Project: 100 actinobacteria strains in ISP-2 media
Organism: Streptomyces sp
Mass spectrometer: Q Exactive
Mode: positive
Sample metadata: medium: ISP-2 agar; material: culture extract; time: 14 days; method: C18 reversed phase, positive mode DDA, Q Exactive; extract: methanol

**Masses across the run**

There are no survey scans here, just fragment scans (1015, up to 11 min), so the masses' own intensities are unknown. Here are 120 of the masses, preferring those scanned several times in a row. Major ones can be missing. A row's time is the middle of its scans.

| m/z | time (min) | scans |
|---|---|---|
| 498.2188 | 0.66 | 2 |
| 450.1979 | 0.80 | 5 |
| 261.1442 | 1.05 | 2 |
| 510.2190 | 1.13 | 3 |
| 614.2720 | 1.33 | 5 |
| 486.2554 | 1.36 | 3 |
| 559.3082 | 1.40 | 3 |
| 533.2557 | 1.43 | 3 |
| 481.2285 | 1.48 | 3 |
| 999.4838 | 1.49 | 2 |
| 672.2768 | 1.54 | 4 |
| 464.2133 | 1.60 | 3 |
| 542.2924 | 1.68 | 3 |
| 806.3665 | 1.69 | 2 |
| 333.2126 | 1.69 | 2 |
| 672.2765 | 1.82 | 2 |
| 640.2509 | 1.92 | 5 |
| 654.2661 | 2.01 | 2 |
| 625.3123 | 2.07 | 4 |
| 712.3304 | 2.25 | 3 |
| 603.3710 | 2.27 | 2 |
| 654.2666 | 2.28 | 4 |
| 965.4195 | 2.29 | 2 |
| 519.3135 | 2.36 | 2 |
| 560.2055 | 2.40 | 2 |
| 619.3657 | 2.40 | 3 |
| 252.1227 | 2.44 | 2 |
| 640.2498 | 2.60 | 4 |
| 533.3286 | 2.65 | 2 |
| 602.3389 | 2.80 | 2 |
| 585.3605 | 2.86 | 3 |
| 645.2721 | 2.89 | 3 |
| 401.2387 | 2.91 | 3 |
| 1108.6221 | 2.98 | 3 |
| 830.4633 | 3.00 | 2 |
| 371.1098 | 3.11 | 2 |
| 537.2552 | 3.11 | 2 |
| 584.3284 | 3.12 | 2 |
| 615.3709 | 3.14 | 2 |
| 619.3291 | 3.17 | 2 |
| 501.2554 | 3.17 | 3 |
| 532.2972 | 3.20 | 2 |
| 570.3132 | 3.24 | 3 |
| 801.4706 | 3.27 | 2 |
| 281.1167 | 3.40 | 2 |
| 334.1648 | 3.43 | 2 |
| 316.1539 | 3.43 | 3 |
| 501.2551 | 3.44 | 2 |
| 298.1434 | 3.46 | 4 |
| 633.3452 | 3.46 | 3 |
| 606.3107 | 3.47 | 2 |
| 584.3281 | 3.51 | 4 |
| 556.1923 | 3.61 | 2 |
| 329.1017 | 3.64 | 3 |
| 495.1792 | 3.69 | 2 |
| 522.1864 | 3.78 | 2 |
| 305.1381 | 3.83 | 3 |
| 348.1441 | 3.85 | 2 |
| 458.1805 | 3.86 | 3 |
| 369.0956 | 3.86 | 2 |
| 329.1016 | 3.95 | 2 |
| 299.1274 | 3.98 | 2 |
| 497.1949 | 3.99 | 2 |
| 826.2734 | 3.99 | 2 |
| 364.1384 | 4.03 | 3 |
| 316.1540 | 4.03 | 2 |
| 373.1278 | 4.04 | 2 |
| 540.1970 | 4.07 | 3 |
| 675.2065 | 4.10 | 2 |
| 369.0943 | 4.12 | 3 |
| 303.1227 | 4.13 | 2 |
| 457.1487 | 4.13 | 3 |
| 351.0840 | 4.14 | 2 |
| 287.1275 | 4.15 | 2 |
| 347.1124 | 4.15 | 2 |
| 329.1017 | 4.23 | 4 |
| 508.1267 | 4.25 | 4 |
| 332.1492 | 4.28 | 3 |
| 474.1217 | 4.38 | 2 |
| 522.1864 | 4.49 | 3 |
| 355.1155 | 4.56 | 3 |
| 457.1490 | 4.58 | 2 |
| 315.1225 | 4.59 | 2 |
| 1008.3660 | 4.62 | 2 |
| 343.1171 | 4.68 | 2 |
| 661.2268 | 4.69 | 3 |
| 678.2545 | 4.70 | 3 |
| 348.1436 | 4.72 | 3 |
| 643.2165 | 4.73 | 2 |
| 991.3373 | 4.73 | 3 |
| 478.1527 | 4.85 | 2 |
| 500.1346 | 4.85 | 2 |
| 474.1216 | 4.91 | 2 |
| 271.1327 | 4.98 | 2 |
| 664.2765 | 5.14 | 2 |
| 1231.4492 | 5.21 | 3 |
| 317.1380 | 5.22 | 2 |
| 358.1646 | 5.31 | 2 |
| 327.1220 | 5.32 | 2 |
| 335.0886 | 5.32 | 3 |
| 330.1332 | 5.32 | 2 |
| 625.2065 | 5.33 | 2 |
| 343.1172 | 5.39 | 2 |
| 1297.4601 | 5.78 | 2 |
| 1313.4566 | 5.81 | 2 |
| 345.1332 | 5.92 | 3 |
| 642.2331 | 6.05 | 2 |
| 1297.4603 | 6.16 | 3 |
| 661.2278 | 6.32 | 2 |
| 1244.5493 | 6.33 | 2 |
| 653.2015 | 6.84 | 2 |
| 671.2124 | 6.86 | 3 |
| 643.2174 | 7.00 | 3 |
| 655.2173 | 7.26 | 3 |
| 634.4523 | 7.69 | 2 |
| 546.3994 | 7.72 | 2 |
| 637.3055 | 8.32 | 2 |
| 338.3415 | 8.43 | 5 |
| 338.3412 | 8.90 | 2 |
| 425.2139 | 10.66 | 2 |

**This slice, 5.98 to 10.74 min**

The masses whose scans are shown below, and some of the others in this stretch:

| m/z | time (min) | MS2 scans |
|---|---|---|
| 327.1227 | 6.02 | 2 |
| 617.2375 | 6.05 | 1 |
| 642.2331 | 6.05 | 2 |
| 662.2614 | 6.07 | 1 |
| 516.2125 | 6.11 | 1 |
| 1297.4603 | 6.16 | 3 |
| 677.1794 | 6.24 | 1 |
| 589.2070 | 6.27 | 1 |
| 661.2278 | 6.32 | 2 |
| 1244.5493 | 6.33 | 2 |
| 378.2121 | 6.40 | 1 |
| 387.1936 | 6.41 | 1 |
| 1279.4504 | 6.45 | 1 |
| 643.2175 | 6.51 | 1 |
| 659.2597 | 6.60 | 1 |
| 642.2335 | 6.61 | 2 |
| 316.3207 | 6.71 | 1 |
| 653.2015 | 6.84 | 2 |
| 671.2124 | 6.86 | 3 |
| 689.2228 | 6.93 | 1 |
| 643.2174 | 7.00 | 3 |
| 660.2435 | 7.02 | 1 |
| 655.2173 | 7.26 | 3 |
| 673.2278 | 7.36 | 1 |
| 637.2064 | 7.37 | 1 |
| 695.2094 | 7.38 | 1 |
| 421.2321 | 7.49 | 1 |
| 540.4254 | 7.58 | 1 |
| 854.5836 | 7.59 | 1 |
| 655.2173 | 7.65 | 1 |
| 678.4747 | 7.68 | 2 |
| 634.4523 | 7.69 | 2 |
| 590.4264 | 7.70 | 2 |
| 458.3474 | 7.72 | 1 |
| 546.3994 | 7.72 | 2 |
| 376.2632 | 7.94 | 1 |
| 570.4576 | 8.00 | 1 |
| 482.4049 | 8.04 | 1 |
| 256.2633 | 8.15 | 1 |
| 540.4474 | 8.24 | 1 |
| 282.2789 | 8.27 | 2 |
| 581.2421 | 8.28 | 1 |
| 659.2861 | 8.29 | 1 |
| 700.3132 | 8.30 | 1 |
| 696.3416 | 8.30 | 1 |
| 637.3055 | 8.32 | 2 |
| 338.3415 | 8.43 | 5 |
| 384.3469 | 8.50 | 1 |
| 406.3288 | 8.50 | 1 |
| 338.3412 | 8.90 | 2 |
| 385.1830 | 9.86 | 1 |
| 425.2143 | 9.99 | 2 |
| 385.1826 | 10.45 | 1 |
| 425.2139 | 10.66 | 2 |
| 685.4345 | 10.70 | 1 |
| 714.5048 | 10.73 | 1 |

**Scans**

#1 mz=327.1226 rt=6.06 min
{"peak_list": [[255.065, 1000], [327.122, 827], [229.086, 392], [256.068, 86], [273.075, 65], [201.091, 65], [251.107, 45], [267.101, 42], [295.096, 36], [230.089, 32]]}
The ion is C19H19O5+.
Fragment ions:
  327.122 C19H19O5+ precursor
  273.075 C15H13O5+ loss of C4H6
  267.101 C17H15O3+ loss of C2H4O2
  255.065 C15H11O4+ loss of C4H8O
  251.107 C17H15O2+ loss of C2H4O3
  229.086 C14H13O3+ loss of C5H6O2
  201.091 C13H13O2+ loss of C6H6O3

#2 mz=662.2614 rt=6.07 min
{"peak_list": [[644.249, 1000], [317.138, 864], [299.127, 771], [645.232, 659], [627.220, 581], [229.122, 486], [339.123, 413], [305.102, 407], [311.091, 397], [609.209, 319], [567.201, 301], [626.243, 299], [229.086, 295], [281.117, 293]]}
Neutral losses: H2O to 644.249. Candidate ion formulas, none certain: C36H40NO11+, score 0.52. If C36H40NO11+: assigned ions: 645.232 C36H37O11+, 644.249 C36H38NO10+, 627.220 C36H35O10+, 609.209 C36H33O9+, 567.201 C34H31O8+, 339.123 C20H19O5+, 317.138 C18H21O5+, 311.091 C18H15O5+, 305.102 C16H17O6+, 299.127 C18H19O4+, 281.117 C18H17O3+, 229.122 C15H17O2+, 229.086 C14H13O3+. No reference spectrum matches.

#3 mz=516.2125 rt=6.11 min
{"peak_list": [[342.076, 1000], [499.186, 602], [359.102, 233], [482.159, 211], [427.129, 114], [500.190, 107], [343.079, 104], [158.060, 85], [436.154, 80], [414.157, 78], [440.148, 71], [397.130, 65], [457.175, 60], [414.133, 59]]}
Neutral losses: NH3 to 499.186. Candidate ion formulas, none certain: C29H30N3O6+, score 0.73; C24H35N3NaO6S+, score 0.08. If C29H30N3O6+: assigned product ions: 499.186 C29H27N2O6+, 457.175 C27H25N2O5+, 440.148 C27H22NO5+, 436.154 C28H22NO4+, 427.129 C25H19N2O5+, 414.133 C25H20NO5+, 359.102 C21H15N2O4+, 342.076 C21H12NO4+, 158.060 C10H8NO+. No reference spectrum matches.

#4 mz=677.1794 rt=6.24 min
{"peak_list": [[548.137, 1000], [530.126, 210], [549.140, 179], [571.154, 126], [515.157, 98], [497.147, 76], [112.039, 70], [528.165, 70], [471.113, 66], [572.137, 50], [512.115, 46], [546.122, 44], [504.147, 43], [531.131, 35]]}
Neutral losses: C5H7NO3 to 548.137. Low-mass fragments fit 112.039 C5H6NO2+. Candidate ion formulas, none certain: C23H38N2O19P+, score 0.27. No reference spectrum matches.

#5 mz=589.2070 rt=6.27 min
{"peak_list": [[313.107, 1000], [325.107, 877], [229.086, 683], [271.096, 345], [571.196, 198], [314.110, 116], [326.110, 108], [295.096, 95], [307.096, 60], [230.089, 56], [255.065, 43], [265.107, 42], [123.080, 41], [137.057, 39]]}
Neutral losses: H2O to 571.196. Formula: undetermined. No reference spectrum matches.

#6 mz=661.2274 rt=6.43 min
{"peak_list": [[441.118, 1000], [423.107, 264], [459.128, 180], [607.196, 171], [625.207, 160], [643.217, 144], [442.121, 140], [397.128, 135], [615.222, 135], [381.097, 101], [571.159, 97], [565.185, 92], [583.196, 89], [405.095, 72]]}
C36H37O12+; most likely C36H36O12 as [M+H]+. No structure assigned.
Fragment ions:
  643.217 C36H35O11+ loss of H2O
  625.207 C36H33O10+ loss of 2 H2O
  615.222 C35H35O10+ loss of CH2O2
  607.196 C36H31O9+ loss of 3 H2O
  583.196 C34H31O9+ loss of C2H6O3
  571.159 C32H27O10+ loss of C4H10O2
  565.185 C34H29O8+
  459.128 C23H23O10+
  441.118 C23H21O9+
  423.107 C23H19O8+
  405.095 C23H17O7+
  397.128 C22H21O7+
  381.097 C21H17O7+

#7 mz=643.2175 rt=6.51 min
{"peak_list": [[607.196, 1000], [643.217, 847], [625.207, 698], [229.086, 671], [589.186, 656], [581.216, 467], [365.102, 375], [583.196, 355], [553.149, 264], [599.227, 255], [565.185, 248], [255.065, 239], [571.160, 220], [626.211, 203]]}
C36H35O11+; most likely C36H34O11 as [M+H]+. No structure assigned.
Fragment ions:
  643.217 C36H35O11+ precursor
  625.207 C36H33O10+ loss of H2O
  607.196 C36H31O9+ loss of 2 H2O
  599.227 C35H35O9+ loss of CO2
  589.186 C36H29O8+ loss of 3 H2O
  583.196 C34H31O9+ loss of C2H4O2
  581.216 C35H33O8+ loss of CH2O3
  571.160 C32H27O10+ loss of C4H8O
  565.185 C34H29O8+ loss of C2H6O3
  553.149 C32H25O9+ loss of C4H10O2
  365.102 C21H17O6+
  255.065 C15H11O4+
  229.086 C14H13O3+

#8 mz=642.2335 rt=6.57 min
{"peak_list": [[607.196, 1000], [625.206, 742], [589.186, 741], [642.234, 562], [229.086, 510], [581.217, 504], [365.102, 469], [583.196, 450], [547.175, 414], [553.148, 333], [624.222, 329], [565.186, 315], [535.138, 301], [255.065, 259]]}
Formula only (level 4): ion C29H33FN7O9+; adduct uncertain.
Fragment ions:
  642.234 C29H33FN7O9+ precursor
  625.206 C29H30FN6O9+ loss of NH3
  624.222 C29H31FN7O8+ loss of H2O
  607.196 C29H28FN6O8+ loss of H2O + NH3
  589.186 C29H26FN6O7+ loss of 2 H2O + NH3
  581.217 C28H30FN6O7+ loss of CH3NO2
  553.148 C25H22FN6O8+ loss of C4H11NO
  547.175 C27H24FN6O6+
  535.138 C27H22FN3O8+•

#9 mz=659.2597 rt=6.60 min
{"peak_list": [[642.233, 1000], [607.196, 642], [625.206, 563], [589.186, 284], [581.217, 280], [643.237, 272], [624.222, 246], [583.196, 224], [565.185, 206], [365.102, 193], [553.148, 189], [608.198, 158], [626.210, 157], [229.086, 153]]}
Ion formula probably C36H39N2O10+.
Fragment ions:
  642.233 C36H36NO10+ loss of NH3
  624.222 C36H34NO9+ loss of H2O + NH3
  583.196 C34H31O9+ loss of C2H8N2O
  581.217 C35H33O8+ loss of CH6N2O2
  565.185 C34H29O8+
  365.102 C21H17O6+
  229.086 C14H13O3+

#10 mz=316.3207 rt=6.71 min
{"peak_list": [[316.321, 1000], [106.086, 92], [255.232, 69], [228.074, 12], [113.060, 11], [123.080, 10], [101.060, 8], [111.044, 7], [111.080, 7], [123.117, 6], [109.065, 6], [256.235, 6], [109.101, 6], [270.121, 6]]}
Low-mass fragments fit 113.060 C6H9O2+, 111.080 C7H11O+, 111.044 C6H7O2+, 109.101 C8H13+, 109.065 C7H9O+, 106.086 C4H12NO2+, 101.060 C5H9O2+. Candidate ion formulas, none certain: C19H42NO2+, score 0.32. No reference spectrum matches.

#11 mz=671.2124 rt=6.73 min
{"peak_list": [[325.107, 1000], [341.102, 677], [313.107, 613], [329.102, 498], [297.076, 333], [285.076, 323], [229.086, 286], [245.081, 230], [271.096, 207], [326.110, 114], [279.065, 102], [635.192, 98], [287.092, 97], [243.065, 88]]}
Candidate ion formulas, none certain: C25H39N2O19+, score 0.42. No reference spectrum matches.

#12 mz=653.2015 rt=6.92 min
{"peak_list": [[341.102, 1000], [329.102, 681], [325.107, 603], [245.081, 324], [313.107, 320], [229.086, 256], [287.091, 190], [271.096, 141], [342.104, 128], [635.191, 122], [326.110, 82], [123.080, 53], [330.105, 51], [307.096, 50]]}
Neutral losses: H2O to 635.191. Candidate ion formulas, none certain: C37H33O11+, score 0.70; C38H29N4O7+, score 0.16. The first would be C37H32O11 as [M+H]+. If C37H33O11+: fragment formulas: 635.191 C37H31O10+, 341.102 C19H17O6+, 329.102 C18H17O6+, 325.107 C19H17O5+, 313.107 C18H17O5+, 307.096 C19H15O4+, 287.091 C16H15O5+, 271.096 C16H15O4+, 245.081 C14H13O4+, 229.086 C14H13O3+, 123.080 C8H11O+. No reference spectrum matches.

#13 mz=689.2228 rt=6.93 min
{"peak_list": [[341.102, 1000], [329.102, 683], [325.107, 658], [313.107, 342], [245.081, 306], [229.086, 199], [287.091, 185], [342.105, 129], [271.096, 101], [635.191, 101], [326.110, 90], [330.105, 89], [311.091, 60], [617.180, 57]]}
Neutral losses: 3 H2O to 635.191. Candidate ion formulas, none certain: C25H41N2O20+, score 0.12. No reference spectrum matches.

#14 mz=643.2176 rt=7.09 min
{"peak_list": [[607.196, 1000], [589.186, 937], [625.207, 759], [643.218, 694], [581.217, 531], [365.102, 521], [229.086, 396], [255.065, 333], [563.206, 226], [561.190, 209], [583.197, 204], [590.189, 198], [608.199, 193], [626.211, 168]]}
C36H35O11+; most likely C36H34O11 as [M+H]+. No structure assigned.
Fragment ions:
  643.218 C36H35O11+ precursor
  625.207 C36H33O10+ loss of H2O
  607.196 C36H31O9+ loss of 2 H2O
  589.186 C36H29O8+ loss of 3 H2O
  583.197 C34H31O9+ loss of C2H4O2
  581.217 C35H33O8+ loss of CH2O3
  563.206 C35H31O7+ loss of CH4O4
  561.190 C35H29O7+
  365.102 C21H17O6+
  255.065 C15H11O4+
  229.086 C14H13O3+

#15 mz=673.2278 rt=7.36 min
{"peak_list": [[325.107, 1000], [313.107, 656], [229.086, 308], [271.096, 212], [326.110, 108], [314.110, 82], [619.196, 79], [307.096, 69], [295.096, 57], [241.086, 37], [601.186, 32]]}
Ion formula probably C37H37O12+. This ion alone may not settle the call.
Fragment ions:
  619.196 C37H31O9+ loss of 3 H2O
  325.107 C19H17O5+
  313.107 C18H17O5+
  307.096 C19H15O4+
  295.096 C18H15O4+
  271.096 C16H15O4+
  229.086 C14H13O3+

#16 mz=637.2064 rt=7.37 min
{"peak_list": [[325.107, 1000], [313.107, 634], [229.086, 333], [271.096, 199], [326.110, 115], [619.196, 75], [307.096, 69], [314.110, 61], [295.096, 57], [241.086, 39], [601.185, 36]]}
C37H33O10+; most likely C37H32O10 as [M+H]+. No structure assigned.
Fragment ions:
  619.196 C37H31O9+ loss of H2O
  325.107 C19H17O5+
  313.107 C18H17O5+
  307.096 C19H15O4+
  295.096 C18H15O4+
  271.096 C16H15O4+
  229.086 C14H13O3+
Structure candidates for C37H32O10 [M+H]+, most likely first:
  CCCc1cc(=O)c2c(Cc3cc(O)c(Cc4c(O)cc(Cc5cccc6oc(CCC)cc(=O)c56)oc4=O)c(=O)o3)cccc2o1 (in silico): 0.22
  none of these: 0.78

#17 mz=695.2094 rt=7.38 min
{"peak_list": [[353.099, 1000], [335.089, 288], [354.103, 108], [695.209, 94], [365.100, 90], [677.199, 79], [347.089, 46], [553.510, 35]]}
Candidate ion formulas, none certain: C32H40O15P+, score 0.68; C37H36NaO12+, score 0.26. The first would be C32H39O15P as [M+H]+. If C32H40O15P+: fragments: 677.199 C32H38O14P+, 365.100 C14H22O9P+, 353.099 C13H22O9P+, 347.089 C14H20O8P+, 335.089 C13H20O8P+. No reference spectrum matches.

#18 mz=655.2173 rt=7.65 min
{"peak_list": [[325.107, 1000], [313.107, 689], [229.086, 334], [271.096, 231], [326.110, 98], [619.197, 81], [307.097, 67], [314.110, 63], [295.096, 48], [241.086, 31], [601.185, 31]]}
C37H35O11+; most likely C37H34O11 as [M+H]+. No structure assigned.
Fragment ions:
  619.197 C37H31O9+ loss of 2 H2O
  325.107 C19H17O5+
  313.107 C18H17O5+
  307.097 C19H15O4+
  295.096 C18H15O4+
  271.096 C16H15O4+
  229.086 C14H13O3+

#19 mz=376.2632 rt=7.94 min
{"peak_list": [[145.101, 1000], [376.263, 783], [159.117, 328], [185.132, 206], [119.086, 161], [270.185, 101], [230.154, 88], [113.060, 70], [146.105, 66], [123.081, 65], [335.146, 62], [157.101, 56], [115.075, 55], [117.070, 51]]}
Ion formula probably C26H34NO+. A better scan would help confirm this.
Fragment ions:
  376.263 C26H34NO+ precursor
  270.185 C18H24NO+ loss of C8H10
  230.154 C15H20NO+ loss of C11H14
  185.132 C14H17+ loss of C12H17NO
  159.117 C12H15+
  157.101 C12H13+
  145.101 C11H13+
  123.081 C8H11O+
  119.086 C9H11+
  117.070 C9H9+
Structure candidates for C26H33NO [M+H]+, most likely first:
  CCCCCC=CCC=CCCCc1c(C)c(O)cc2c1[nH]c1ccccc12 (in silico): 0.11
  none of these: 0.89

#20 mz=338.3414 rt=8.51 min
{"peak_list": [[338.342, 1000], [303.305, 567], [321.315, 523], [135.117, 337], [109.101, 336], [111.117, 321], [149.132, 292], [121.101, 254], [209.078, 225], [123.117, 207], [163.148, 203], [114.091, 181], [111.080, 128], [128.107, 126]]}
Tentative: FA 22:1 amide (C22H43NO, [M+H]+). The chain is known only by its carbons and double bonds. Belongs to fatty acid amide.
Fragment ions:
  338.342 C22H44NO+ precursor
  321.315 C22H41O+ loss of NH3
  303.305 C22H39+ loss of H2O + NH3
  163.148 C12H19+
  149.132 C11H17+
  135.117 C10H15+
  128.107 C7H14NO+
  123.117 C9H15+
  121.101 C9H13+
  114.091 C6H12NO+
  111.117 C8H15+
  109.101 C8H13+

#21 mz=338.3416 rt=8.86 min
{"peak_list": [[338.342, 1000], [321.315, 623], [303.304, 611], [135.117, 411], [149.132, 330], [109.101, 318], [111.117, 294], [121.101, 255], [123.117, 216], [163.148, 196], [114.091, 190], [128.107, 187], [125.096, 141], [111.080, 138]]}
C22H43NO, seen as [M+H]+: FA 22:1 amide. Class: fatty acid amide.
Fragment ions:
  338.342 C22H44NO+ precursor
  321.315 C22H41O+ loss of NH3
  303.304 C22H39+ loss of H2O + NH3
  163.148 C12H19+
  149.132 C11H17+
  135.117 C10H15+
  128.107 C7H14NO+
  123.117 C9H15+
  121.101 C9H13+
  114.091 C6H12NO+
  111.117 C8H15+
  109.101 C8H13+

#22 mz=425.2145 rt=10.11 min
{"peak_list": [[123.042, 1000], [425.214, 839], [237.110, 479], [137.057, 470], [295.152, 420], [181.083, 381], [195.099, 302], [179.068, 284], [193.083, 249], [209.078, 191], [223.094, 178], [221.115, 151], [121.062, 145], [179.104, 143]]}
C20H34NaO8+; most likely C20H34O8 as [M+Na]+. No structure assigned.
Fragment ions:
  425.214 C20H34NaO8+ precursor
  295.152 C14H24NaO5+ loss of C6H10O3
  237.110 C11H18NaO4+ loss of C9H16O4
  223.094 C10H16NaO4+
  221.115 C11H18NaO3+
  209.078 C9H14NaO4+
  195.099 C9H16NaO3+
  193.083 C9H14NaO3+
  181.083 C8H14NaO3+
  179.104 C9H16NaO2+
  179.068 C8H12NaO3+
  137.057 C6H10NaO2+
  123.042 C5H8NaO2+
  121.062 C6H10NaO+

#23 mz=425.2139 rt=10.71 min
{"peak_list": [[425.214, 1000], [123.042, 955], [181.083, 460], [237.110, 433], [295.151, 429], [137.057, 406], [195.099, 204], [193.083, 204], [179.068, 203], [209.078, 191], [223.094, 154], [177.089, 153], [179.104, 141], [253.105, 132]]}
C20H34NaO8+; most likely C20H34O8 as [M+Na]+. No structure assigned.
Fragment ions:
  425.214 C20H34NaO8+ precursor
  295.151 C14H24NaO5+ loss of C6H10O3
  253.105 C11H18NaO5+ loss of C9H16O3
  237.110 C11H18NaO4+ loss of C9H16O4
  223.094 C10H16NaO4+
  209.078 C9H14NaO4+
  195.099 C9H16NaO3+
  193.083 C9H14NaO3+
  181.083 C8H14NaO3+
  179.104 C9H16NaO2+
  179.068 C8H12NaO3+
  177.089 C9H14NaO2+
  137.057 C6H10NaO2+
  123.042 C5H8NaO2+

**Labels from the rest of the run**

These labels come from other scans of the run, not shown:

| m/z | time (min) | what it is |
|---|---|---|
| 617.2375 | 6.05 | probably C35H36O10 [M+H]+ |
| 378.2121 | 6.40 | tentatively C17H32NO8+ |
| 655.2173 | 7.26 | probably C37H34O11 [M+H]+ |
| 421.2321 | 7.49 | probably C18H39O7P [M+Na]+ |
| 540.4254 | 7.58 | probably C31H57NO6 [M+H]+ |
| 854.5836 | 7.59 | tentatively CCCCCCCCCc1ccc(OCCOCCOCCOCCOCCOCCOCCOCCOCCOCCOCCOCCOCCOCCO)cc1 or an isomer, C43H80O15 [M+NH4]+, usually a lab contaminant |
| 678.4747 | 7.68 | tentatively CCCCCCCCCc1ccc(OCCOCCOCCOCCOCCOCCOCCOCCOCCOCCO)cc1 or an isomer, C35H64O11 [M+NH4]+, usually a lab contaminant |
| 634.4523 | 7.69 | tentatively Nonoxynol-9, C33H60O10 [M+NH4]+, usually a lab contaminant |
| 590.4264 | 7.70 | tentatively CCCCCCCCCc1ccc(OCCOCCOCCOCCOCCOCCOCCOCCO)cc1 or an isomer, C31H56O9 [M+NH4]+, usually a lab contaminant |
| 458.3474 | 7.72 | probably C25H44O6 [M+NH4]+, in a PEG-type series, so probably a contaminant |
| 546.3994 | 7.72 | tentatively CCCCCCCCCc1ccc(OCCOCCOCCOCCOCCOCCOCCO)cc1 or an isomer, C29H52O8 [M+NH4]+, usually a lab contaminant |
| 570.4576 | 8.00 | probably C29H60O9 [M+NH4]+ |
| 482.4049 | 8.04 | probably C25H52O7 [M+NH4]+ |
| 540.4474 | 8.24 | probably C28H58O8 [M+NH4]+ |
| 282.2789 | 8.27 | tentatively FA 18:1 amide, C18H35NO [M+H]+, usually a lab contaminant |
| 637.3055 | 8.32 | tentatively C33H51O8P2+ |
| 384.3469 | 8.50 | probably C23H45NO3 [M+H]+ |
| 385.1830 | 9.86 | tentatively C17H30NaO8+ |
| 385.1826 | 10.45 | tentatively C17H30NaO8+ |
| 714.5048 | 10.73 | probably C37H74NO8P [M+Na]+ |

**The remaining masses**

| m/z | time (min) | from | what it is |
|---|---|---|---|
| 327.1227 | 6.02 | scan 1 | C19H19O5+ |
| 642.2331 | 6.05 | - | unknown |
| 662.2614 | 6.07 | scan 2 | unknown |
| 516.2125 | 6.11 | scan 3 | unknown |
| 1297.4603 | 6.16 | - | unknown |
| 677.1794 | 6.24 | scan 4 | unknown |
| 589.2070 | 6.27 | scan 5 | unknown |
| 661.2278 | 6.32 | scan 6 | probably C36H36O12 [M+H]+ |
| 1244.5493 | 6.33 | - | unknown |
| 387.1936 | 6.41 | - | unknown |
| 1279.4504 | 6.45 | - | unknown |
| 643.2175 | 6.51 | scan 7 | probably C36H34O11 [M+H]+ |
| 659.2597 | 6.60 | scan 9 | tentatively C36H39N2O10+ |
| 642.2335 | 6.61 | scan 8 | C29H33FN7O9+ |
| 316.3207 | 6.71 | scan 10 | unknown |
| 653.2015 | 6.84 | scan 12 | unknown |
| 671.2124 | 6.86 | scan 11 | unknown |
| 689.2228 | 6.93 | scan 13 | unknown |
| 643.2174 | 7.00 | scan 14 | probably C36H34O11 [M+H]+ |
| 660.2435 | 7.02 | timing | probably [M+NH4]+ of the molecule that gives 643.2174 (C36H34O11) |
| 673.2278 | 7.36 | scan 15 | tentatively C37H37O12+ |
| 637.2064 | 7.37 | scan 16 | probably C37H32O10 [M+H]+ |
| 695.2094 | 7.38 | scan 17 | unknown |
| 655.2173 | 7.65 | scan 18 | probably C37H34O11 [M+H]+ |
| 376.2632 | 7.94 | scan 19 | tentatively C26H34NO+ |
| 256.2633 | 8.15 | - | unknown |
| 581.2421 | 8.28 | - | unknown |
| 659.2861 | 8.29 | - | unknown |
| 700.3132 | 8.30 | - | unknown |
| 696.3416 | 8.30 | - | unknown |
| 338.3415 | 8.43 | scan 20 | tentatively FA 22:1 amide or an isomer, C22H43NO [M+H]+, usually a lab contaminant |
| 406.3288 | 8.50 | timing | probably [M+Na]+ of the molecule that gives 384.3469 (C23H45NO3) |
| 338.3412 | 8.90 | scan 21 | putatively FA 22:1 amide, C22H43NO [M+H]+, usually a lab contaminant |
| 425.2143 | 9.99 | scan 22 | probably C20H34O8 [M+Na]+ |
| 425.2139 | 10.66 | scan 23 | probably C20H34O8 [M+Na]+ |
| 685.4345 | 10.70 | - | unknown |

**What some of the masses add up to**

- At 7.00 min, 2 masses probably come from one molecule, C36H34O11: 643.2174 [M+H]+ and 660.2435 [M+NH4]+.
- At 8.50 min, 2 masses probably come from one molecule, C23H45NO3: 384.3469 [M+H]+ and 406.3288 [M+Na]+.